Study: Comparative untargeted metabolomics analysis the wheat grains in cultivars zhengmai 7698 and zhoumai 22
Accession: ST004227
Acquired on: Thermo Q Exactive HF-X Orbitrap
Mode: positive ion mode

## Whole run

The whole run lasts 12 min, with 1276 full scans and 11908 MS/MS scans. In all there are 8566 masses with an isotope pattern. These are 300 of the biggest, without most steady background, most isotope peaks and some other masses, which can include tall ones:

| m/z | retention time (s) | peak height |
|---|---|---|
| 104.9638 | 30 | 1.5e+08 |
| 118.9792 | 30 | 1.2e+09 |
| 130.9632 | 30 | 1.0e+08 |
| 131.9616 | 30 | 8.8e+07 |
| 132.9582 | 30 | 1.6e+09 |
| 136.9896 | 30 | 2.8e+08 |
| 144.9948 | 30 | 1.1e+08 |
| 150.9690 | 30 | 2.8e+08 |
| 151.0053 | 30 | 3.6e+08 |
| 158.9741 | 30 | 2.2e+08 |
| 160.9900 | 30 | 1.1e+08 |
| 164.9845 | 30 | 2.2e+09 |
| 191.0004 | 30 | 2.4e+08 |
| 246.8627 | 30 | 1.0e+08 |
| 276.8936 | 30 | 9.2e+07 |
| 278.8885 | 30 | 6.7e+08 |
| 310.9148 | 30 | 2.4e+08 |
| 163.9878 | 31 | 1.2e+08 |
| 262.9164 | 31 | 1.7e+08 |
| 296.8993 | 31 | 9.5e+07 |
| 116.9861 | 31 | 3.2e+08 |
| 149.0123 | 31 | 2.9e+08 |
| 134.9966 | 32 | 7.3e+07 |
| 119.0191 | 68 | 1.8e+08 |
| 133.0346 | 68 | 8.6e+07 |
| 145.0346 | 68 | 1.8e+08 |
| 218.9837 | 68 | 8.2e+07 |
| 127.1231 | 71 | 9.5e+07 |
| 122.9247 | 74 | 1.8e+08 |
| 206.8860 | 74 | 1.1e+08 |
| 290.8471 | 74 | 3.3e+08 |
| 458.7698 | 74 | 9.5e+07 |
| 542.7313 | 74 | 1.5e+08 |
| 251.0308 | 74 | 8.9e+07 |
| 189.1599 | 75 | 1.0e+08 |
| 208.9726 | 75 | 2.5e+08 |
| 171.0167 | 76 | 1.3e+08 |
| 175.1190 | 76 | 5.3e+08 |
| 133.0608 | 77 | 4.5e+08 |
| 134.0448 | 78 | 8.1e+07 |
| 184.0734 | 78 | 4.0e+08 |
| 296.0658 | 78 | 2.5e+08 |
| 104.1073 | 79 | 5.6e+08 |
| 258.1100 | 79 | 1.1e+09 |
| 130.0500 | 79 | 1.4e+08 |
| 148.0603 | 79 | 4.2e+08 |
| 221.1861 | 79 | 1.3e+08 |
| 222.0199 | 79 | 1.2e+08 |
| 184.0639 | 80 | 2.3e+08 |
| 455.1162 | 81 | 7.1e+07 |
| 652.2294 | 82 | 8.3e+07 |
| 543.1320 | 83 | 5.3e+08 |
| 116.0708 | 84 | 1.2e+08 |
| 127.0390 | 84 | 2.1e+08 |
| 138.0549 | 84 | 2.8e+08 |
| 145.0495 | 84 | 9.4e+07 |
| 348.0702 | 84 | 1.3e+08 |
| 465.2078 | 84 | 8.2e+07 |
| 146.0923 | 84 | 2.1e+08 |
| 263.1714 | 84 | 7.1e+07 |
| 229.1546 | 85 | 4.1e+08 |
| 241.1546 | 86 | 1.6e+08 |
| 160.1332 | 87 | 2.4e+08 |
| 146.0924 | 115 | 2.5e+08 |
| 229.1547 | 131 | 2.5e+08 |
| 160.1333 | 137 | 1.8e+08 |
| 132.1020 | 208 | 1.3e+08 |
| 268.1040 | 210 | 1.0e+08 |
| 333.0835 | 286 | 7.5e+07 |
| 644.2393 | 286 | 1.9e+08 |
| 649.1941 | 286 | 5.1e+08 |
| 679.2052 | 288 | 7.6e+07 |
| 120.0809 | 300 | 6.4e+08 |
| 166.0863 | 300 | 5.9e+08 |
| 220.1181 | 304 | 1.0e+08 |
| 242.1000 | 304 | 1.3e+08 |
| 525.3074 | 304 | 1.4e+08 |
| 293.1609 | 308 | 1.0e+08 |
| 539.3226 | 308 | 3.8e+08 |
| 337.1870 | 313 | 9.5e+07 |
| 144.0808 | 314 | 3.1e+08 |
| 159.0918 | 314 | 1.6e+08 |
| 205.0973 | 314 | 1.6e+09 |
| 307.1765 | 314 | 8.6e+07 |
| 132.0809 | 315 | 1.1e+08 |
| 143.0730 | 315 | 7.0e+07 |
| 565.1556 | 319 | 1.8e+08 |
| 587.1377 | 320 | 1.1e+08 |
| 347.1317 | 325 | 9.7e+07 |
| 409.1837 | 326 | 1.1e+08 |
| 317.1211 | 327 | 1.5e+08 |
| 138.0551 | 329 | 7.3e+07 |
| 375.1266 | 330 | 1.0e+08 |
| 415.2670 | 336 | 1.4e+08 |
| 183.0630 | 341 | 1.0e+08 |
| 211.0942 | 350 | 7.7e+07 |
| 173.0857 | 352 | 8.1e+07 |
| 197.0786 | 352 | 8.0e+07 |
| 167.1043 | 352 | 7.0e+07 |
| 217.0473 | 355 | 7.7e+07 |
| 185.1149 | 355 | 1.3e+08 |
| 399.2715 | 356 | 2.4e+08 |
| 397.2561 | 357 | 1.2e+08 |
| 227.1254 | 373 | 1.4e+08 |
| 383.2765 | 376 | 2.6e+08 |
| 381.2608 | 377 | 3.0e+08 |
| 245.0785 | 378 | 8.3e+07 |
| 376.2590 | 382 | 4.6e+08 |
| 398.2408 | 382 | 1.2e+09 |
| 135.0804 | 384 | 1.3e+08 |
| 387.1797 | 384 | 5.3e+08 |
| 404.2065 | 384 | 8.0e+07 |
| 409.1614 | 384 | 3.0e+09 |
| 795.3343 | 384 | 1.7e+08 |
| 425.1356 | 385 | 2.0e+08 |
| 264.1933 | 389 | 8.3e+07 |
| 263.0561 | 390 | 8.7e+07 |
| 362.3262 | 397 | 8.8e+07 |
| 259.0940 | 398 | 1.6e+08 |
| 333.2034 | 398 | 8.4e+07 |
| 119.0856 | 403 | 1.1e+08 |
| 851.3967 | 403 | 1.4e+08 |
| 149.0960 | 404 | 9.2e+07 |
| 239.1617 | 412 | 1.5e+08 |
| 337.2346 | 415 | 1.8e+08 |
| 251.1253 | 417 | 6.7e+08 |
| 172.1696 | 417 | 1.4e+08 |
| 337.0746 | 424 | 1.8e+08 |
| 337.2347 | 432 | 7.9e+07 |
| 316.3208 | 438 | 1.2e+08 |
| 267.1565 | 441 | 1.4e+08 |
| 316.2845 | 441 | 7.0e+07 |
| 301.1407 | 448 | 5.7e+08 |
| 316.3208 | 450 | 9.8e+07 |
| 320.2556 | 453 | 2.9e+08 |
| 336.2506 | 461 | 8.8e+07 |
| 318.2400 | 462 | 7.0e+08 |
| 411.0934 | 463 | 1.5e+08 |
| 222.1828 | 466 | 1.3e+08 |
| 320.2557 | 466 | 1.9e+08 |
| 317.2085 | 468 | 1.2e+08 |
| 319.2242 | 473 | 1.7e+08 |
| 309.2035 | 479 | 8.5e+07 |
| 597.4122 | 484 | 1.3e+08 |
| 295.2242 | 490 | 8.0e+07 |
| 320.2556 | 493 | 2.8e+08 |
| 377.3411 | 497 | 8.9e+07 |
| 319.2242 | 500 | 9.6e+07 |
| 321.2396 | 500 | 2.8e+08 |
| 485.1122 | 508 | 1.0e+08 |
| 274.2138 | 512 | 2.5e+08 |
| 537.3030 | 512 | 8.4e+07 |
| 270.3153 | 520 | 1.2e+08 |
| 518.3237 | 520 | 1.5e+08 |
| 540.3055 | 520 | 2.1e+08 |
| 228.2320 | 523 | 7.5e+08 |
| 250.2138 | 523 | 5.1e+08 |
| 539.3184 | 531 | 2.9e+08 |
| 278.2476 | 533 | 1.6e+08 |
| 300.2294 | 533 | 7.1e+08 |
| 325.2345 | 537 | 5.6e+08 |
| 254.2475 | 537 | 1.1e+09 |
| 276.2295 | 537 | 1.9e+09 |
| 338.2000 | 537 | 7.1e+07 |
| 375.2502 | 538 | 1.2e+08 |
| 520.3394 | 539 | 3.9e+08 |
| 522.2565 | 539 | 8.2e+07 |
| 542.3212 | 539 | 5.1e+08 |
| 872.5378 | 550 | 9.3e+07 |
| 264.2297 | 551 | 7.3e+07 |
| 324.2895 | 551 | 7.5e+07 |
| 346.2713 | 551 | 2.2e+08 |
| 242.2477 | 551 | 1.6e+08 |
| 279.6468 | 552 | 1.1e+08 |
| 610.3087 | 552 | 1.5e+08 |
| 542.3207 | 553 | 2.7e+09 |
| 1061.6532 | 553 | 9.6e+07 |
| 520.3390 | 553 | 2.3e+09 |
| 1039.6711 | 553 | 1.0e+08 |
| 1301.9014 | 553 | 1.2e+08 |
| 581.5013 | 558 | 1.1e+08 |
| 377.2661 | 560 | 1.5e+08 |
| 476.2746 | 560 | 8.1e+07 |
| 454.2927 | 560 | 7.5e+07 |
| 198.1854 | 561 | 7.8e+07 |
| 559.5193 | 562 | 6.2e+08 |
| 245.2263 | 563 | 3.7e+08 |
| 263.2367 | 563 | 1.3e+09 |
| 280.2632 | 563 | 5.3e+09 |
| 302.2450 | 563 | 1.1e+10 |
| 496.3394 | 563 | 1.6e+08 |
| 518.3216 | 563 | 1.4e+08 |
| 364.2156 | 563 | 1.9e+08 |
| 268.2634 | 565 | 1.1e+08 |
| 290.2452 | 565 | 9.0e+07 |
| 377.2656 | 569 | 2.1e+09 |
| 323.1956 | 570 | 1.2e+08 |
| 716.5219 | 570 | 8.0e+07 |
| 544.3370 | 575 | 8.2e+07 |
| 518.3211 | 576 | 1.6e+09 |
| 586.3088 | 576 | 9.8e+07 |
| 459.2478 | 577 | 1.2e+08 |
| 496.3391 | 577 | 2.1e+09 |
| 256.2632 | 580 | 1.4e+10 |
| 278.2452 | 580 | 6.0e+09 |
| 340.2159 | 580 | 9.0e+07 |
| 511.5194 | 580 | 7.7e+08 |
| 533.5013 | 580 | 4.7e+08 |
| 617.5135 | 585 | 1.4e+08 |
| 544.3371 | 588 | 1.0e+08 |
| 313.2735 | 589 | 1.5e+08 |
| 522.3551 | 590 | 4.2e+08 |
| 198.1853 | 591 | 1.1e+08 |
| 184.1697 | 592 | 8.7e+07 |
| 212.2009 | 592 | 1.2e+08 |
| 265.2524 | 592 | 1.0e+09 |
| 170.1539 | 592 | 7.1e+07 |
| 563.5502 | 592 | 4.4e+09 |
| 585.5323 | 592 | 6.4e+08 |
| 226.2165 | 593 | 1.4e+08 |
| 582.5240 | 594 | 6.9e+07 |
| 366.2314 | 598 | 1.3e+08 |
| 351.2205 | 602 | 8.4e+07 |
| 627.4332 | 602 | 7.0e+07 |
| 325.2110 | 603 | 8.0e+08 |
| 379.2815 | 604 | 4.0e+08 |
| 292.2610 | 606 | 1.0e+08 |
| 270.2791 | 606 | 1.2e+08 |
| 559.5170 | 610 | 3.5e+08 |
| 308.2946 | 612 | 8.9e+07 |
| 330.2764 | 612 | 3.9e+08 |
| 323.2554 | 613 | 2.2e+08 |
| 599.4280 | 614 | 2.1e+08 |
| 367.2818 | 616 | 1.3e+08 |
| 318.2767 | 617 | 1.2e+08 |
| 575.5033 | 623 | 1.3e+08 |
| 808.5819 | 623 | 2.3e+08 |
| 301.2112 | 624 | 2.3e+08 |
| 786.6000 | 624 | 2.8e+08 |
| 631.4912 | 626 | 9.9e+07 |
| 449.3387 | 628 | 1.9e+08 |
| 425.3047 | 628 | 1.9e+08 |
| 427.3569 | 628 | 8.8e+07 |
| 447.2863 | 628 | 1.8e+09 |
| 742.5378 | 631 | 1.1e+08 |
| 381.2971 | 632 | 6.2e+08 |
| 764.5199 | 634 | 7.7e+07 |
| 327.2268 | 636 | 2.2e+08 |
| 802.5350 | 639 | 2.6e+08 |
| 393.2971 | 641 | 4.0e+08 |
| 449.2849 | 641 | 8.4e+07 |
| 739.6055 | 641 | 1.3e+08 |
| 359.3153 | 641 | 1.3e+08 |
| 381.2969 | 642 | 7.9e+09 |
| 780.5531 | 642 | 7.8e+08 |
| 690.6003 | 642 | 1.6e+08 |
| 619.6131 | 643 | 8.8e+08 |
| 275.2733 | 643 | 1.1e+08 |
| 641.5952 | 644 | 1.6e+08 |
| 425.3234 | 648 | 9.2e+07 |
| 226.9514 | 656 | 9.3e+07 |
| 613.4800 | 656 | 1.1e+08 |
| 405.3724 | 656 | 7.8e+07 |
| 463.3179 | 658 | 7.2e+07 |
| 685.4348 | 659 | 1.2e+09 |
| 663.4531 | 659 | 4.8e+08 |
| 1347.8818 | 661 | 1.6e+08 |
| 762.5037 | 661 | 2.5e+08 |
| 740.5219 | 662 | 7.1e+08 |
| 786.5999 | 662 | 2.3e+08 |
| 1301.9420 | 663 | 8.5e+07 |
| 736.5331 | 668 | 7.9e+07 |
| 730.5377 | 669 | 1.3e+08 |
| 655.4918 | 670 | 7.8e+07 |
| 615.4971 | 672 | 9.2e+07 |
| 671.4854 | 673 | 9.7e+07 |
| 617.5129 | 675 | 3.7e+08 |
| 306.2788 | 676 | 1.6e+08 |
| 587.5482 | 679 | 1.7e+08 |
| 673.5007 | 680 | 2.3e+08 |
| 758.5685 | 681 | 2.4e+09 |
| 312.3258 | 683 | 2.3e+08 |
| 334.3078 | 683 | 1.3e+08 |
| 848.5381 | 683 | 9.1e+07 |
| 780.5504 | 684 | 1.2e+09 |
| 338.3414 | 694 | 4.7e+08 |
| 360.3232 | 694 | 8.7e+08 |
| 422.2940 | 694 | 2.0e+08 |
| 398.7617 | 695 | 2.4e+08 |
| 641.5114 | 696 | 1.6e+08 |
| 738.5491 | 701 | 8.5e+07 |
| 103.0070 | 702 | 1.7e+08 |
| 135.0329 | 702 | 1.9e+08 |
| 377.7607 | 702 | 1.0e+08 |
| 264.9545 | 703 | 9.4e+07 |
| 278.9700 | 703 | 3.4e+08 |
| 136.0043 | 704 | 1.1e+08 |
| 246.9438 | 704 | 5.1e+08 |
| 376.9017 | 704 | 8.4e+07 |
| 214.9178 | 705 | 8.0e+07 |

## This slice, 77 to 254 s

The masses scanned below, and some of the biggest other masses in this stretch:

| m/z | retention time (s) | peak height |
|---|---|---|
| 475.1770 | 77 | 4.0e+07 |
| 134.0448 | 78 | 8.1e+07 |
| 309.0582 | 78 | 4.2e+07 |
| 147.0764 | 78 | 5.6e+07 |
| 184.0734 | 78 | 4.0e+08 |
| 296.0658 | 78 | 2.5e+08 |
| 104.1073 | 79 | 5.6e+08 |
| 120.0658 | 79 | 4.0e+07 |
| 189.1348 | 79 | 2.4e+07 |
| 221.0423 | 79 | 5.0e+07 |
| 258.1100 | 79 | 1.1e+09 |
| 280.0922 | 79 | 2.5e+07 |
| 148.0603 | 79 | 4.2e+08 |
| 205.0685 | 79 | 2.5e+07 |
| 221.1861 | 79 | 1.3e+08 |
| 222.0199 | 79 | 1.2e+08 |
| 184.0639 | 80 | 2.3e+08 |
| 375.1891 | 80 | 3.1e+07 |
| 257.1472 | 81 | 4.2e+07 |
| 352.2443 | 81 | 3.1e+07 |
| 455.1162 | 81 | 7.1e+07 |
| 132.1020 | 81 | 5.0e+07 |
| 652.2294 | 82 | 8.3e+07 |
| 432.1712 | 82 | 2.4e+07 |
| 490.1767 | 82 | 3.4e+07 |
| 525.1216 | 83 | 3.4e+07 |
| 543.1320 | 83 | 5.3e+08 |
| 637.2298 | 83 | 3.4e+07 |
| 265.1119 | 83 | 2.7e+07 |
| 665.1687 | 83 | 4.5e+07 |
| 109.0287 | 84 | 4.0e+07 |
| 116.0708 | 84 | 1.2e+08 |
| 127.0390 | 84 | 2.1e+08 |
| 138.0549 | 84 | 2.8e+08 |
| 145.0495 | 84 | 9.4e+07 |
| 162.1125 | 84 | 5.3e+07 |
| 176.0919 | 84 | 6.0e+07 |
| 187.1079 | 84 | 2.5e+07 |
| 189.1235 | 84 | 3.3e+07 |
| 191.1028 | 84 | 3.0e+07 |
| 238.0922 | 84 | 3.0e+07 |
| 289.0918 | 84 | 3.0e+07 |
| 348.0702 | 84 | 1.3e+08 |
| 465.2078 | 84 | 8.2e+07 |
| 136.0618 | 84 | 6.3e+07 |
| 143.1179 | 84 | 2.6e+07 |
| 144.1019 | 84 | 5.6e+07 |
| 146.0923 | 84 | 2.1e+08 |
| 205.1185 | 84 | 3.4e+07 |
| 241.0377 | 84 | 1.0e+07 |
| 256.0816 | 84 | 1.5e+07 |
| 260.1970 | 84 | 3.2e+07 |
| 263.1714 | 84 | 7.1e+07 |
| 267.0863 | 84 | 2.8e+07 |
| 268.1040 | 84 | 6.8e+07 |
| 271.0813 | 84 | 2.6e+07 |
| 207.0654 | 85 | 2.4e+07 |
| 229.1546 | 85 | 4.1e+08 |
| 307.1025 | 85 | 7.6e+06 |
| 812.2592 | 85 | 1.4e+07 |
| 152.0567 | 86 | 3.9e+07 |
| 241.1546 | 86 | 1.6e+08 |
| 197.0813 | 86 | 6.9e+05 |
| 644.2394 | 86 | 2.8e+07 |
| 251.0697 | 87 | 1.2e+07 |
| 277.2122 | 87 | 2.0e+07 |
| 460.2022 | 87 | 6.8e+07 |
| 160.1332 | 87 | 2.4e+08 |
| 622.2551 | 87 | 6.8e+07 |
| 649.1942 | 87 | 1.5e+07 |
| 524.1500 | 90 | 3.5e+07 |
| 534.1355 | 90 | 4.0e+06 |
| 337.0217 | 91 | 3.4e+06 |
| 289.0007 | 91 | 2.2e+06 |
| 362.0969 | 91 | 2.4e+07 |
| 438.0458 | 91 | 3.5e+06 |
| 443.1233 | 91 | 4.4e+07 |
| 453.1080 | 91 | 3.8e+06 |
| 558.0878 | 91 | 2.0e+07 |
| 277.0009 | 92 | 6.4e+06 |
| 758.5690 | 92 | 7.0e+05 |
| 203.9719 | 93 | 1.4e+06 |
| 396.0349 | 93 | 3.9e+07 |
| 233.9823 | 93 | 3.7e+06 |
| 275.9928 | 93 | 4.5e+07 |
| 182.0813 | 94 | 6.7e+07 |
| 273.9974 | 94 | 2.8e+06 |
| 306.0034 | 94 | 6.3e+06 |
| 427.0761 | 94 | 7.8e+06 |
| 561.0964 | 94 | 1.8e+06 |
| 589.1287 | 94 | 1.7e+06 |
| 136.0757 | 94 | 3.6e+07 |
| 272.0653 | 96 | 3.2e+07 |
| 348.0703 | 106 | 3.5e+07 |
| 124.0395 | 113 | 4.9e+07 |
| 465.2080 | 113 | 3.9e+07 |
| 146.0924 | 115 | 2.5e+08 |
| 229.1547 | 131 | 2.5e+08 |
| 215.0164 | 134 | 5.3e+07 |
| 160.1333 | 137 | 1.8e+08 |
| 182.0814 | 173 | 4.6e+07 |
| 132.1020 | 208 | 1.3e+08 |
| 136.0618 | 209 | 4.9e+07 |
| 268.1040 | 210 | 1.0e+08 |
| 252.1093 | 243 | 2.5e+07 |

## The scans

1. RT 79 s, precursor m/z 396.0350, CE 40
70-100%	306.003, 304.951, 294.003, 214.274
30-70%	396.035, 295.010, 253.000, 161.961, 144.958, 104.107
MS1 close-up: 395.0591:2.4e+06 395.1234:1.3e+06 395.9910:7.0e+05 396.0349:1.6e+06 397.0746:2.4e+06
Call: Likely inorganic or metal-containing ion.

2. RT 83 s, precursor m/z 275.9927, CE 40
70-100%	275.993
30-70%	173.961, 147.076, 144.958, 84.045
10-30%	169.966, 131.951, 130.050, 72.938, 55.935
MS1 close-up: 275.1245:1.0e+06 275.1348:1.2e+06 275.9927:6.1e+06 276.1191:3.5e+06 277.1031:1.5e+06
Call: Likely inorganic or metal-containing ion.

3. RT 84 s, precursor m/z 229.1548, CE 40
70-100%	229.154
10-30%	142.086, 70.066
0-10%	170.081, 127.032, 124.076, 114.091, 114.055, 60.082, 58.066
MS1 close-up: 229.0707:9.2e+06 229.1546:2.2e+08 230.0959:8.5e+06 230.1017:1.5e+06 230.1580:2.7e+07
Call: Likely Tmap, CC(C(=O)N1CCCC1C(=O)[O-])[N+](C)(C)C (C11H21N2O3, [M]+). Class: Carboxylic acids and derivatives.
Candidates for C11H20N2O3 [M]+, with the chance of each: Tmap, CC(C(=O)N1CCCC1C(=O)[O-])[N+](C)(C)C: 0.70; not listed: 0.30
Assigned peaks: m/z 58.066 C3H8N+; m/z 60.082 C3H10N+ protonated trimethylamine; m/z 70.066 C4H8N+ pyrrolinium (proline/pyrrolidine immonium); m/z 114.055 C5H8NO2+; m/z 114.091 C6H12NO+; m/z 124.076 C7H10NO+; m/z 142.086 C7H12NO2+ loss of C4H9NO; m/z 170.081 C8H12NO3+ loss of C3H9N; m/z 229.154 C11H21N2O3+ precursor

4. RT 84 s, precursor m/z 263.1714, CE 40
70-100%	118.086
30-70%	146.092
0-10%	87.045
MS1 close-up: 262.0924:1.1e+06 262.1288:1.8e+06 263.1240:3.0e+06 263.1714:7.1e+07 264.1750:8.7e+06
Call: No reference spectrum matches. Formula candidates: C10H23N4O4+, score 0.85. If right, neutral C10H22N4O4, [M+H]+. Assuming C10H23N4O4+: fragments: 146.092 C5H12N3O2+, 118.086 C5H12NO2+.

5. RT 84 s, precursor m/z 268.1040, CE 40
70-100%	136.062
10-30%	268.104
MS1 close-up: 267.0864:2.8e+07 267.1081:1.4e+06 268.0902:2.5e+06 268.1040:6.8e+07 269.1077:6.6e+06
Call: [M+H]+ of C10H13N5O4; probably Adenosine, Nc1ncnc2c1ncn2C1OC(CO)C(O)C1O or a near isomer.
Candidates for C10H13N5O4 [M+H]+, with the chance of each: Adenosine, Nc1ncnc2c1ncn2C1OC(CO)C(O)C1O: 0.45; not listed: 0.55
Assigned peaks: m/z 136.062 C5H6N5+; m/z 268.104 C10H14N5O4+ precursor

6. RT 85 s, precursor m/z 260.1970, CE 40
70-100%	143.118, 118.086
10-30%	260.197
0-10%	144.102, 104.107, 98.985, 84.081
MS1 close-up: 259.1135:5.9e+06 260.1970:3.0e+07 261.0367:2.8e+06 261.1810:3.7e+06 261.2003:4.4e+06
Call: Best ion formula, uncertain: C12H26N3O3+. Class: Carboxylic acids and derivatives.
Assigned peaks: m/z 84.081 C5H10N+; m/z 118.086 C5H12NO2+; m/z 143.118 C7H15N2O+; m/z 144.102 C7H14NO2+; m/z 260.197 C12H26N3O3+ precursor

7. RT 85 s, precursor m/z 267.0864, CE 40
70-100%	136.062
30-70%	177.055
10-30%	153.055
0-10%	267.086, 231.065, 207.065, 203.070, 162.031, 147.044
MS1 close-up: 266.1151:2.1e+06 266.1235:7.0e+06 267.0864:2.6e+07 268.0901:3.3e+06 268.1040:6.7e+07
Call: Best ion formula, uncertain: C13H15O6+. Another ion of the same compound would help confirm this. Much of the strong signal is not assigned to this ion.

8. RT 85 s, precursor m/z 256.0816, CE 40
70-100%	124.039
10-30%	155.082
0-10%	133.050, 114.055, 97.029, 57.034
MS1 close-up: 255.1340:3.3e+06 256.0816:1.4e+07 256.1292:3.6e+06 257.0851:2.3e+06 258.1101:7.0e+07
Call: [M+H]+ of C11H13NO6; best candidate, uncertain: ribosylnicotinic acid, O=C([O-])c1ccc[n+](C2OC(CO)C(O)C2O)c1.
Candidates for C11H13NO6 [M+H]+, with the chance of each: ribosylnicotinic acid, O=C([O-])c1ccc[n+](C2OC(CO)C(O)C2O)c1: 0.69; O=C([O-])c1ccc[n+](C2OCC(O)C(O)C2O)c1: 0.06; not listed: 0.25
Assigned peaks: m/z 114.055 C5H8NO2+; m/z 124.039 C6H6NO2+; m/z 133.050 C5H9O4+

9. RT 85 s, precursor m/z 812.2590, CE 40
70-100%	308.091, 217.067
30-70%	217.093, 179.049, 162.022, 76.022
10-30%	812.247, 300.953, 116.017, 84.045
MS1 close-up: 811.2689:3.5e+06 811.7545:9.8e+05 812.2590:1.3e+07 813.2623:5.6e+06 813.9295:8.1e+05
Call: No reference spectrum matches. No formula scored well. Low-mass fragments fit 84.045 C4H6NO+. Possible markers: 84.045 (glutamate or glutamine fragment).

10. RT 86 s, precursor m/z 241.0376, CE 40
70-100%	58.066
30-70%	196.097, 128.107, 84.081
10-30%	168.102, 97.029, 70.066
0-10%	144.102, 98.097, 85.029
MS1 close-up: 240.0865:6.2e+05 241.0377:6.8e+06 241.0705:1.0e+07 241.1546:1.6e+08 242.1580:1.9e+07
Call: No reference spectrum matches. No formula scored well. Low-mass fragments fit 97.029 C5H5O2+, 85.029 C4H5O2+, 70.066 C4H8N+. The spectrum may be mixed.

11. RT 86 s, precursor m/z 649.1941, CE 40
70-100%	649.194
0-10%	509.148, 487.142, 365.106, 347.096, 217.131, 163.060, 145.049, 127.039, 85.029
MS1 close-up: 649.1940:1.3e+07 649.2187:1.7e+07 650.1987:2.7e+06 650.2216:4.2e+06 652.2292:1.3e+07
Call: [M+Na]+ of C25H38O18; a weak lead is COc1cc(OC2OC(COC3OC(COC4OC(CO)C(O)C(O)C4O)C(O)C(O)C3O)C(O)C(O)C2O)ccc1O or something close to it. The spectrum may be mixed.
Assigned peaks: m/z 85.029 C4H5O2+; m/z 127.039 C6H7O3+; m/z 145.049 C6H9O4+; m/z 163.060 C6H11O5+; m/z 347.096 C12H20NaO10+; m/z 365.106 C12H22NaO11+; m/z 487.142 C19H28NaO13+; m/z 509.148 C18H30NaO15+; m/z 649.194 C25H38NaO18+ precursor

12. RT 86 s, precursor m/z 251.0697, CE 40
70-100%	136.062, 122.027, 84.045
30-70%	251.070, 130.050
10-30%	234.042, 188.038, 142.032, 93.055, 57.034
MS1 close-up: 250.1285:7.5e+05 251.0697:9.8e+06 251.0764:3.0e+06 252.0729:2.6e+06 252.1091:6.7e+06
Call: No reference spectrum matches. No formula scored well. Mass differences fit C5H7NO3 to 122.027. Low-mass fragments fit 130.050 C5H8NO3+, 93.055 C3H9O3+, 84.045 C4H6NO+, 57.034 C3H5O+. Possible markers: 84.045 (glutamate or glutamine fragment).

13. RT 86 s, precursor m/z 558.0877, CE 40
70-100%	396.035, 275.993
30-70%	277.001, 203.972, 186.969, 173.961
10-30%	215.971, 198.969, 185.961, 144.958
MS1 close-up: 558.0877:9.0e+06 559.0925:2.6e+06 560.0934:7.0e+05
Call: Likely inorganic or metal-containing ion.

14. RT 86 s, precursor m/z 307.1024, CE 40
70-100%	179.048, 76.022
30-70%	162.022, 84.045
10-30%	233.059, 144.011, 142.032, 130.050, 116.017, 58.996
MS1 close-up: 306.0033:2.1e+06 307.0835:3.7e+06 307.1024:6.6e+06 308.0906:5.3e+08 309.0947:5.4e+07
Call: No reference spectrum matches. No formula scored well. Low-mass fragments fit 130.050 C5H8NO3+, 84.045 C4H6NO+. Possible markers: 84.045 (glutamate or glutamine fragment).

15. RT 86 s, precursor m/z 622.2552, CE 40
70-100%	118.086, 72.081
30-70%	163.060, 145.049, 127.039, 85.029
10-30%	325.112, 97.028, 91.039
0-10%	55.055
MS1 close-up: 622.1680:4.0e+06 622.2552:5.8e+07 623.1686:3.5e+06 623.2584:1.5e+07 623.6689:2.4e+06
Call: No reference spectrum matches. No formula scored well. Low-mass fragments fit 118.086 C5H12NO2+, 91.039 C3H7O3+, 85.029 C4H5O2+, 72.081 C4H10N+, 55.055 C4H7+.

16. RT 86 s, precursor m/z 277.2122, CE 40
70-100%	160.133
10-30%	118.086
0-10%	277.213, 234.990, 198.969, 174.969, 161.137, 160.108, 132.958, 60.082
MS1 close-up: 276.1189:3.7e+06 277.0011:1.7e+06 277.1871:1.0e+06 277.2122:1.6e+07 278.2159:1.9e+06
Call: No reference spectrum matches. Formula candidates: C13H29N2O4+, score 0.55. Assuming C13H29N2O4+: fragment formulas: 160.133 C8H18NO2+, 118.086 C5H12NO2+, 60.082 C3H10N+.

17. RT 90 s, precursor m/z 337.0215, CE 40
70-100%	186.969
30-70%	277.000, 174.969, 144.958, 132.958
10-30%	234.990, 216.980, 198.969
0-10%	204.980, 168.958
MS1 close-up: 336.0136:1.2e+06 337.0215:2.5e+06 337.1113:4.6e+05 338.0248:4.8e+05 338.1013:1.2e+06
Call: Likely inorganic or metal-containing ion.

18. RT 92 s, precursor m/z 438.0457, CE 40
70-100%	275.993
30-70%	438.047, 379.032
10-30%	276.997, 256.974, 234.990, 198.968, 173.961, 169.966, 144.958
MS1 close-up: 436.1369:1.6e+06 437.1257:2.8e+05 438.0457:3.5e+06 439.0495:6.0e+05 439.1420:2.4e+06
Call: Likely inorganic or metal-containing ion.

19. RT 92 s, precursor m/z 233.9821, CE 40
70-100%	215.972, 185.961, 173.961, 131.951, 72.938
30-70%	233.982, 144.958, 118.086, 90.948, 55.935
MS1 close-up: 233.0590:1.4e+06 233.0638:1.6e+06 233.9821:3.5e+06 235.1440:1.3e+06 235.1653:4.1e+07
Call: Likely inorganic or metal-containing ion.

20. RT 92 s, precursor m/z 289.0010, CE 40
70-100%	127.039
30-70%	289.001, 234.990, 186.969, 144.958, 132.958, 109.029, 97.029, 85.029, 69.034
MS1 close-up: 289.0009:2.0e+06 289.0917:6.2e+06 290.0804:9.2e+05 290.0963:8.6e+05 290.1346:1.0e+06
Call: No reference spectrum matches. No formula scored well. Low-mass fragments fit 109.029 C6H5O2+, 97.029 C5H5O2+, 85.029 C4H5O2+, 69.034 C4H5O+. The spectrum may be mixed.

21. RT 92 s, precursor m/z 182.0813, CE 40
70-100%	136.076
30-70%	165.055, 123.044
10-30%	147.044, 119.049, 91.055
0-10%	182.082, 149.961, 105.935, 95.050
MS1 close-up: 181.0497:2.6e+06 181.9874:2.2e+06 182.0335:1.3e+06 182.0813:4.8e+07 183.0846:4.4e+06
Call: Ion formula C9H12NO3+; adduct and structure open. Class: Carboxylic acids and derivatives.
Assigned peaks: m/z 91.055 C7H7+ loss of C2H5NO3; m/z 95.050 C6H7O+ loss of C3H5NO2; m/z 119.049 C8H7O+ loss of CH5NO2; m/z 123.044 C7H7O2+ loss of C2H5NO; m/z 136.076 C8H10NO+ loss of CH2O2; m/z 147.044 C9H7O2+ loss of H2O + NH3; m/z 165.055 C9H9O3+ loss of NH3; m/z 182.082 C9H12NO3+ precursor

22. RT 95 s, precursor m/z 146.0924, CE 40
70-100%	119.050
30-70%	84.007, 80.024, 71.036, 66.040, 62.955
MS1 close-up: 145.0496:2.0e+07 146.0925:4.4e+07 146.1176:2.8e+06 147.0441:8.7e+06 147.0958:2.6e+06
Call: Best ion formula, uncertain: C5H12N3O2+. Much of the strong signal is not assigned to this ion.

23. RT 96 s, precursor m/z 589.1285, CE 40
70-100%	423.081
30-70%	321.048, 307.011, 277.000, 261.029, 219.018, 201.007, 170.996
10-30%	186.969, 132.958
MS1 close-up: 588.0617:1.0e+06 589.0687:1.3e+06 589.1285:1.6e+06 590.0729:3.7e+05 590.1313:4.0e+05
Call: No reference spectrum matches. No formula scored well.

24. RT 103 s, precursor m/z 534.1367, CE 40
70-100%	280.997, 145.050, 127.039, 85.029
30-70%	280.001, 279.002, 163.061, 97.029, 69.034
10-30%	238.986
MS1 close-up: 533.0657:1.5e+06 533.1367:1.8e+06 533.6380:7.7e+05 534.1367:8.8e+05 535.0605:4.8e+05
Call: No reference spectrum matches. Formula candidates: C24H28N3O7S2+, score 0.19. Low-mass fragments fit 127.039 C6H7O3+, 97.029 C5H5O2+, 85.029 C4H5O2+, 69.034 C4H5O+. The spectrum may be mixed.

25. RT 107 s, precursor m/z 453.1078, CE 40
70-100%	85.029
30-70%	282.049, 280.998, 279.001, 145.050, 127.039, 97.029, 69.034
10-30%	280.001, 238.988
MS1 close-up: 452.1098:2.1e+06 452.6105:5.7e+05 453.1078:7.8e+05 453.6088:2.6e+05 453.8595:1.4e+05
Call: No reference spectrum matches. Formula candidates: C18H21N4O8S+, score 0.35. Low-mass fragments fit 97.029 C5H5O2+, 85.029 C4H5O2+, 69.034 C4H5O+. The spectrum may be mixed.

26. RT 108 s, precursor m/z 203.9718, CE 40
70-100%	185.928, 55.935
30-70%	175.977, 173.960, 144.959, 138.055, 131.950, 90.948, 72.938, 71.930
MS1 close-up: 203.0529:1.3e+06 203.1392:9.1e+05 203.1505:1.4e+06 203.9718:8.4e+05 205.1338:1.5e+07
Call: Likely inorganic or metal-containing ion. The spectrum may be mixed.

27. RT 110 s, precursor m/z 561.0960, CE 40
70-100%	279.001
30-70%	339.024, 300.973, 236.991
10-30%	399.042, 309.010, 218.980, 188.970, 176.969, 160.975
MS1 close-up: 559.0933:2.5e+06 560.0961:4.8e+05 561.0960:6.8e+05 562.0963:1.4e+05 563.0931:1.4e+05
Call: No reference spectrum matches. No formula scored well. Mass differences fit C6H10O5 to 399.042, C12H20O10 to 236.991.

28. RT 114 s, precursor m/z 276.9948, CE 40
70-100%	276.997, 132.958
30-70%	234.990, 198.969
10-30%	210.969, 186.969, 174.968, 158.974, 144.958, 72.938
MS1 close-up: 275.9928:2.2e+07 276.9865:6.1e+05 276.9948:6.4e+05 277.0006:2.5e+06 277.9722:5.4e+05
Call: Likely inorganic or metal-containing ion. The spectrum may be mixed.

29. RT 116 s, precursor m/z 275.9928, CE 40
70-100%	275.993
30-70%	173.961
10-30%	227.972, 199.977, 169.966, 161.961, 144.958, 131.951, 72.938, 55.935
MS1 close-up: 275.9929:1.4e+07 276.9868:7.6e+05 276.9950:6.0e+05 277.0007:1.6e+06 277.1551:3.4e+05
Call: Likely inorganic or metal-containing ion.

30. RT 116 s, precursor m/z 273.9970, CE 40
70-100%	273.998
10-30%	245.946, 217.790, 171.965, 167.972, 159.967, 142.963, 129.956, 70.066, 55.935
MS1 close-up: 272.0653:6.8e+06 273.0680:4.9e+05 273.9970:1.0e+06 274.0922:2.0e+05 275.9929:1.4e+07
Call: Likely inorganic or metal-containing ion.

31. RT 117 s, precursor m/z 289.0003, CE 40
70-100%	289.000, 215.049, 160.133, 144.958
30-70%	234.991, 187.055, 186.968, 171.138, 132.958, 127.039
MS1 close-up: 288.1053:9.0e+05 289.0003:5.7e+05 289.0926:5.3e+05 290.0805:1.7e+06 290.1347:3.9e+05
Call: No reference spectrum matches. No formula scored well. Low-mass fragments fit 127.039 C6H7O3+. The spectrum may be mixed.

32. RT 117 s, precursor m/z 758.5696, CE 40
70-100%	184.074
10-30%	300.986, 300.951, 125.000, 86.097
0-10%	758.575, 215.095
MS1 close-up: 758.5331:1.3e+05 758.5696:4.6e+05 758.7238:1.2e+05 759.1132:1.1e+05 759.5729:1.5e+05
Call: Fragments are those of a phosphatidylcholine. Mass fits PC 34:2, C42H80NO8P, as [M+H]+.
Assigned peaks: m/z 86.097 C5H12N+; m/z 125.000 C2H6O4P+; m/z 184.074 C5H15NO4P+; m/z 758.575 C42H81NO8P+ precursor

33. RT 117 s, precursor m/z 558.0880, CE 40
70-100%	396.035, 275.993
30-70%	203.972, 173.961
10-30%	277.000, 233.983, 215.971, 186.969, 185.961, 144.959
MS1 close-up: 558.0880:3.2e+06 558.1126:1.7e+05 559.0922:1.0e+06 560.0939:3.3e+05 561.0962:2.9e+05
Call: Likely inorganic or metal-containing ion.

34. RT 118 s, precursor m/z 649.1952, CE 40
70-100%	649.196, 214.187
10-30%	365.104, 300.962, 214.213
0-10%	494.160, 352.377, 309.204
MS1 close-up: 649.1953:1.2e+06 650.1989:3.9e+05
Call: Ion formula C25H38NaO18+; adduct and structure open. A better scan would help confirm this.

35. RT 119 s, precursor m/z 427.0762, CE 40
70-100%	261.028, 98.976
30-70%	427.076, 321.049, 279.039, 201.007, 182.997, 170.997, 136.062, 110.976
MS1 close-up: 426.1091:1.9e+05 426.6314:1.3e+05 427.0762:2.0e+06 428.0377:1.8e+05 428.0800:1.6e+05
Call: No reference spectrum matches. No formula scored well.

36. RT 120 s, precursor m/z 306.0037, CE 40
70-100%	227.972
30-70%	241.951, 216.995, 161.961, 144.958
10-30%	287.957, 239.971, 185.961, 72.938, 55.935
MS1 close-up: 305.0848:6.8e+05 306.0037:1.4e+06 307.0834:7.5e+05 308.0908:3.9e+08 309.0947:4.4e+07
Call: Likely inorganic or metal-containing ion.

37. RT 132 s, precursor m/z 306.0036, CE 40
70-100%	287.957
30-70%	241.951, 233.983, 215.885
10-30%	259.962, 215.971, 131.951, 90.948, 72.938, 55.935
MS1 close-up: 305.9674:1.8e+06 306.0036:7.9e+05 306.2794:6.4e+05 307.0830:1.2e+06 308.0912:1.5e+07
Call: Likely inorganic or metal-containing ion. The spectrum may be mixed.

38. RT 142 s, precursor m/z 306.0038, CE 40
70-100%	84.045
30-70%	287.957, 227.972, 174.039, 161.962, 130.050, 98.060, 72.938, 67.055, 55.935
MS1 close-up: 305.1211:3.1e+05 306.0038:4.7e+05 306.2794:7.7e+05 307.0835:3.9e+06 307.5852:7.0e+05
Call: Likely inorganic or metal-containing ion. A better scan would help confirm this. The spectrum may be mixed.

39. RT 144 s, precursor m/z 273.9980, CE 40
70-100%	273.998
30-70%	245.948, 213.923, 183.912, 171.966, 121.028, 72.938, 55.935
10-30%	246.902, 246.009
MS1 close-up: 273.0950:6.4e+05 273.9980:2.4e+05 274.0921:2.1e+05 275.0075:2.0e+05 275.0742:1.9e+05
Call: Likely inorganic or metal-containing ion. The spectrum may be mixed.

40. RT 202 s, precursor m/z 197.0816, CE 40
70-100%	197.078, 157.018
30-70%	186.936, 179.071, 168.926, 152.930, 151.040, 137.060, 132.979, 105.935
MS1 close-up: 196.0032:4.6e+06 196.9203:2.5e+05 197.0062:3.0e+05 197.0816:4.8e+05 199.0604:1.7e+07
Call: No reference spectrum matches. No formula scored well. Mass differences fit H2O to 179.071, C2H6O to 151.040, C2H4O2 to 137.060. The spectrum may be mixed.

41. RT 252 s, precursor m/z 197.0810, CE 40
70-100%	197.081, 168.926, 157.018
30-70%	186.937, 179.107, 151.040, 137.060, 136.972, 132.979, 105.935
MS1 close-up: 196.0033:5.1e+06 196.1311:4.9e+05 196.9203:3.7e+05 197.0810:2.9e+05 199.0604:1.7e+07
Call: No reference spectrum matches. No formula scored well. Mass differences fit C2H6O to 151.040, C2H4O2 to 137.060. The spectrum may be mixed.

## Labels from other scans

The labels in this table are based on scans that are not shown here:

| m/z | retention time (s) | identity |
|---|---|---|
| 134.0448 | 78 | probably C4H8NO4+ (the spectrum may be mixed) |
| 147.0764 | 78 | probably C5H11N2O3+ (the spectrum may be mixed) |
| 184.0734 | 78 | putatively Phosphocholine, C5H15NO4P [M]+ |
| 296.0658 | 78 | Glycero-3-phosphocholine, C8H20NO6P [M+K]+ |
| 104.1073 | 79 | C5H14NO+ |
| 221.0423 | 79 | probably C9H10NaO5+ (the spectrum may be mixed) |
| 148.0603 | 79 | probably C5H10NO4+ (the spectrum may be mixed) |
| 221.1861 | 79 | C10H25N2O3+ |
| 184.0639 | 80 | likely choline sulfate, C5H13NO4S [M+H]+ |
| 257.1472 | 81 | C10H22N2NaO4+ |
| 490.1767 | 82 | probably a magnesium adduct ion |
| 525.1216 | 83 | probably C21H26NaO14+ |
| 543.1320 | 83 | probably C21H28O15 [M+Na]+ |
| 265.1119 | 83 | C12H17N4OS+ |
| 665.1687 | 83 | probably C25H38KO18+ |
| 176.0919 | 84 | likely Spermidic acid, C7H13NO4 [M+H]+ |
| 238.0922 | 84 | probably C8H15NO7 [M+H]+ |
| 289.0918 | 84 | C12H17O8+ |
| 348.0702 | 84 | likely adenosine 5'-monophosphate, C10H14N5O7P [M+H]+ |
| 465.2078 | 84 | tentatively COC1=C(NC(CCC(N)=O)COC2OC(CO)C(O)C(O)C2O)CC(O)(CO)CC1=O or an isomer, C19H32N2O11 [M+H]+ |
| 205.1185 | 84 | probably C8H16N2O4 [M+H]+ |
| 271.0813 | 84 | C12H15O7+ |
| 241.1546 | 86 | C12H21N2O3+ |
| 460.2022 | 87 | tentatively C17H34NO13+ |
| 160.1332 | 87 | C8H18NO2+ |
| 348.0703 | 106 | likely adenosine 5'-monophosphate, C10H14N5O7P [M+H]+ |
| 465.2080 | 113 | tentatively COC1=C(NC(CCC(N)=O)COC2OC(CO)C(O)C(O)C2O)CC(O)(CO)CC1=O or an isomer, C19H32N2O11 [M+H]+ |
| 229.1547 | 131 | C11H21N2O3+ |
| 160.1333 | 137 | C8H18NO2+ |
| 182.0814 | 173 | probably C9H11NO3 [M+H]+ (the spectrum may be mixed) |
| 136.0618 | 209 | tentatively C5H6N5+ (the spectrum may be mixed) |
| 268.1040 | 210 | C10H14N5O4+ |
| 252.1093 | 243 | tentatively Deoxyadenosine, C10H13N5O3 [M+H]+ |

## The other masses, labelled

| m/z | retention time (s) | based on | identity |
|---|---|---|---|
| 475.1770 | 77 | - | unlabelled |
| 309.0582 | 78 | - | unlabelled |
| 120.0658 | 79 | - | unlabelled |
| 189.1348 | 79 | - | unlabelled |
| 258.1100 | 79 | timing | probably [M+H]+ of the molecule that gives 296.0658 (Glycero-3-phosphocholine) |
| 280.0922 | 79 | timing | probably [M+Na]+ of the molecule that gives 296.0658 (Glycero-3-phosphocholine) |
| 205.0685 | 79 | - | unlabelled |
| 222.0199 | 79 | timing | probably [M+K]+ of the molecule that gives 184.0639 (likely choline sulfate) |
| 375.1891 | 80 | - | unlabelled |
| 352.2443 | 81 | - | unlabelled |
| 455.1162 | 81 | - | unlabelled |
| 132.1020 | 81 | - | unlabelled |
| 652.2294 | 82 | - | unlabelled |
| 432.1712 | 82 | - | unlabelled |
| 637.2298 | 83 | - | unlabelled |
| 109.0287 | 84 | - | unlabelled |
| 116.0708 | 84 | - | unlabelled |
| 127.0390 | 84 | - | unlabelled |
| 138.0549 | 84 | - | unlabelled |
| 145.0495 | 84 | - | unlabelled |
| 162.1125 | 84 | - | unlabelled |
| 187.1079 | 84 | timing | probably [M+H-H2O]+ of the molecule that gives 205.1185 (C8H16N2O4) |
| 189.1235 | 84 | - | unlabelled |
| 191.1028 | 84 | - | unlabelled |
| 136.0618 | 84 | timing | probably an in-source fragment of the molecule that gives 268.1040 (likely Adenosine or an isomer) |
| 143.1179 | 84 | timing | probably an in-source fragment of the molecule that gives 260.1970 (tentatively C12H26N3O3+) |
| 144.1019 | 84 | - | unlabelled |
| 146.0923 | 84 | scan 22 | tentatively C5H12N3O2+ (the spectrum may be mixed) |
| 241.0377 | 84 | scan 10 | unlabelled |
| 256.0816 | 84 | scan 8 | tentatively ribosylnicotinic acid, C11H13NO6 [M+H]+ |
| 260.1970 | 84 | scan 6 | tentatively C12H26N3O3+ |
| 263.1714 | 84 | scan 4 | unlabelled |
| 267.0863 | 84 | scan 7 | tentatively C13H15O6+ (the spectrum may be mixed) |
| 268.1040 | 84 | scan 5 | likely Adenosine or an isomer, C10H13N5O4 [M+H]+ |
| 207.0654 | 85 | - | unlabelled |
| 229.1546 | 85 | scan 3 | likely Tmap, C11H21N2O3 [M]+ |
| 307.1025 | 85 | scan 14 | unlabelled |
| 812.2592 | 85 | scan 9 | unlabelled |
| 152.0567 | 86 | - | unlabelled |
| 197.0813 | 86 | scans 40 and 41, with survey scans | probably an isotope peak of 196.0818 |
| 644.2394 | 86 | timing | probably [M+NH4]+ of the molecule that gives 649.1942 (C25H38O18) |
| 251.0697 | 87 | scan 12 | unlabelled |
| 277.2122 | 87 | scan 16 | unlabelled |
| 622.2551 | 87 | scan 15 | unlabelled |
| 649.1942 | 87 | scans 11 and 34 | tentatively COc1cc(OC2OC(COC3OC(COC4OC(CO)C(O)C(O)C4O)C(O)C(O)C3O)C(O)C(O)C2O)ccc1O or an isomer, C25H38O18 [M+Na]+ (the spectrum may be mixed) |
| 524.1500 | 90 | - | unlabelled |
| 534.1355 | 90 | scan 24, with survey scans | probably an isotope peak of 533.1362 |
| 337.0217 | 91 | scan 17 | probably an inorganic or metal-containing ion |
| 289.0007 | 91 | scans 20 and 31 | unlabelled |
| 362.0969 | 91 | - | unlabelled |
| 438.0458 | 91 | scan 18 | probably an inorganic or metal-containing ion |
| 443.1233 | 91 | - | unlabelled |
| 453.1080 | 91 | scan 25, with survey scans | probably an isotope peak of 452.1100 |
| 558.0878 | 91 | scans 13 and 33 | probably an inorganic or metal-containing ion |
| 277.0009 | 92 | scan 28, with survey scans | probably an isotope peak of 275.9928 |
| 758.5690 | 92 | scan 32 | PC 34:2, C42H80NO8P [M+H]+ |
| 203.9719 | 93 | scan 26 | probably an inorganic or metal-containing ion |
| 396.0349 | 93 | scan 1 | probably an inorganic or metal-containing ion |
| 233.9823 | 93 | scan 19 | probably an inorganic or metal-containing ion |
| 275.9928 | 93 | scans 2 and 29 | probably an inorganic or metal-containing ion |
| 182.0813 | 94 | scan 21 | C9H12NO3+ |
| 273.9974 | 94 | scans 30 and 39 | probably an inorganic or metal-containing ion |
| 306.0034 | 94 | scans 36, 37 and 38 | probably an inorganic or metal-containing ion |
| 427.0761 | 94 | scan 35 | unlabelled |
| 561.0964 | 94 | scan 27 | unlabelled |
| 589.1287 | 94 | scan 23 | unlabelled |
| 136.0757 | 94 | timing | probably an in-source fragment of the molecule that gives 182.0813 (C9H12NO3+) |
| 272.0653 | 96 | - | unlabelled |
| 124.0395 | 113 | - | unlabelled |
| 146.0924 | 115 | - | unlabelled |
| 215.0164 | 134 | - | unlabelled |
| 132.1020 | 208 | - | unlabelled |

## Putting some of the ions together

- At 78 s, 3 masses probably come from one molecule, Glycero-3-phosphocholine (C8H20NO6P): 296.0658 [M+K]+, 258.1100 [M+H]+ and 280.0922 [M+Na]+.
- At 80 s, 2 masses probably come from one molecule, likely choline sulfate (C5H13NO4S): 184.0639 [M+H]+ and 222.0199 [M+K]+.
- At 84 s, 2 masses probably come from one molecule, likely Adenosine or an isomer (C10H13N5O4): 268.1040 [M+H]+ and 136.0618 fragment.
- At 84 s, 2 masses probably come from one molecule, C8H16N2O4: 205.1185 [M+H]+ and 187.1079 [M+H-H2O]+.
- At 87 s, 2 masses probably come from one molecule, tentatively COc1cc(OC2OC(COC3OC(COC4OC(CO)C(O)C(O)C4O)C(O)C(O)C3O)C(O)C(O)C2O)ccc1O or an isomer (C25H38O18): 649.1942 [M+Na]+ and 644.2394 [M+NH4]+.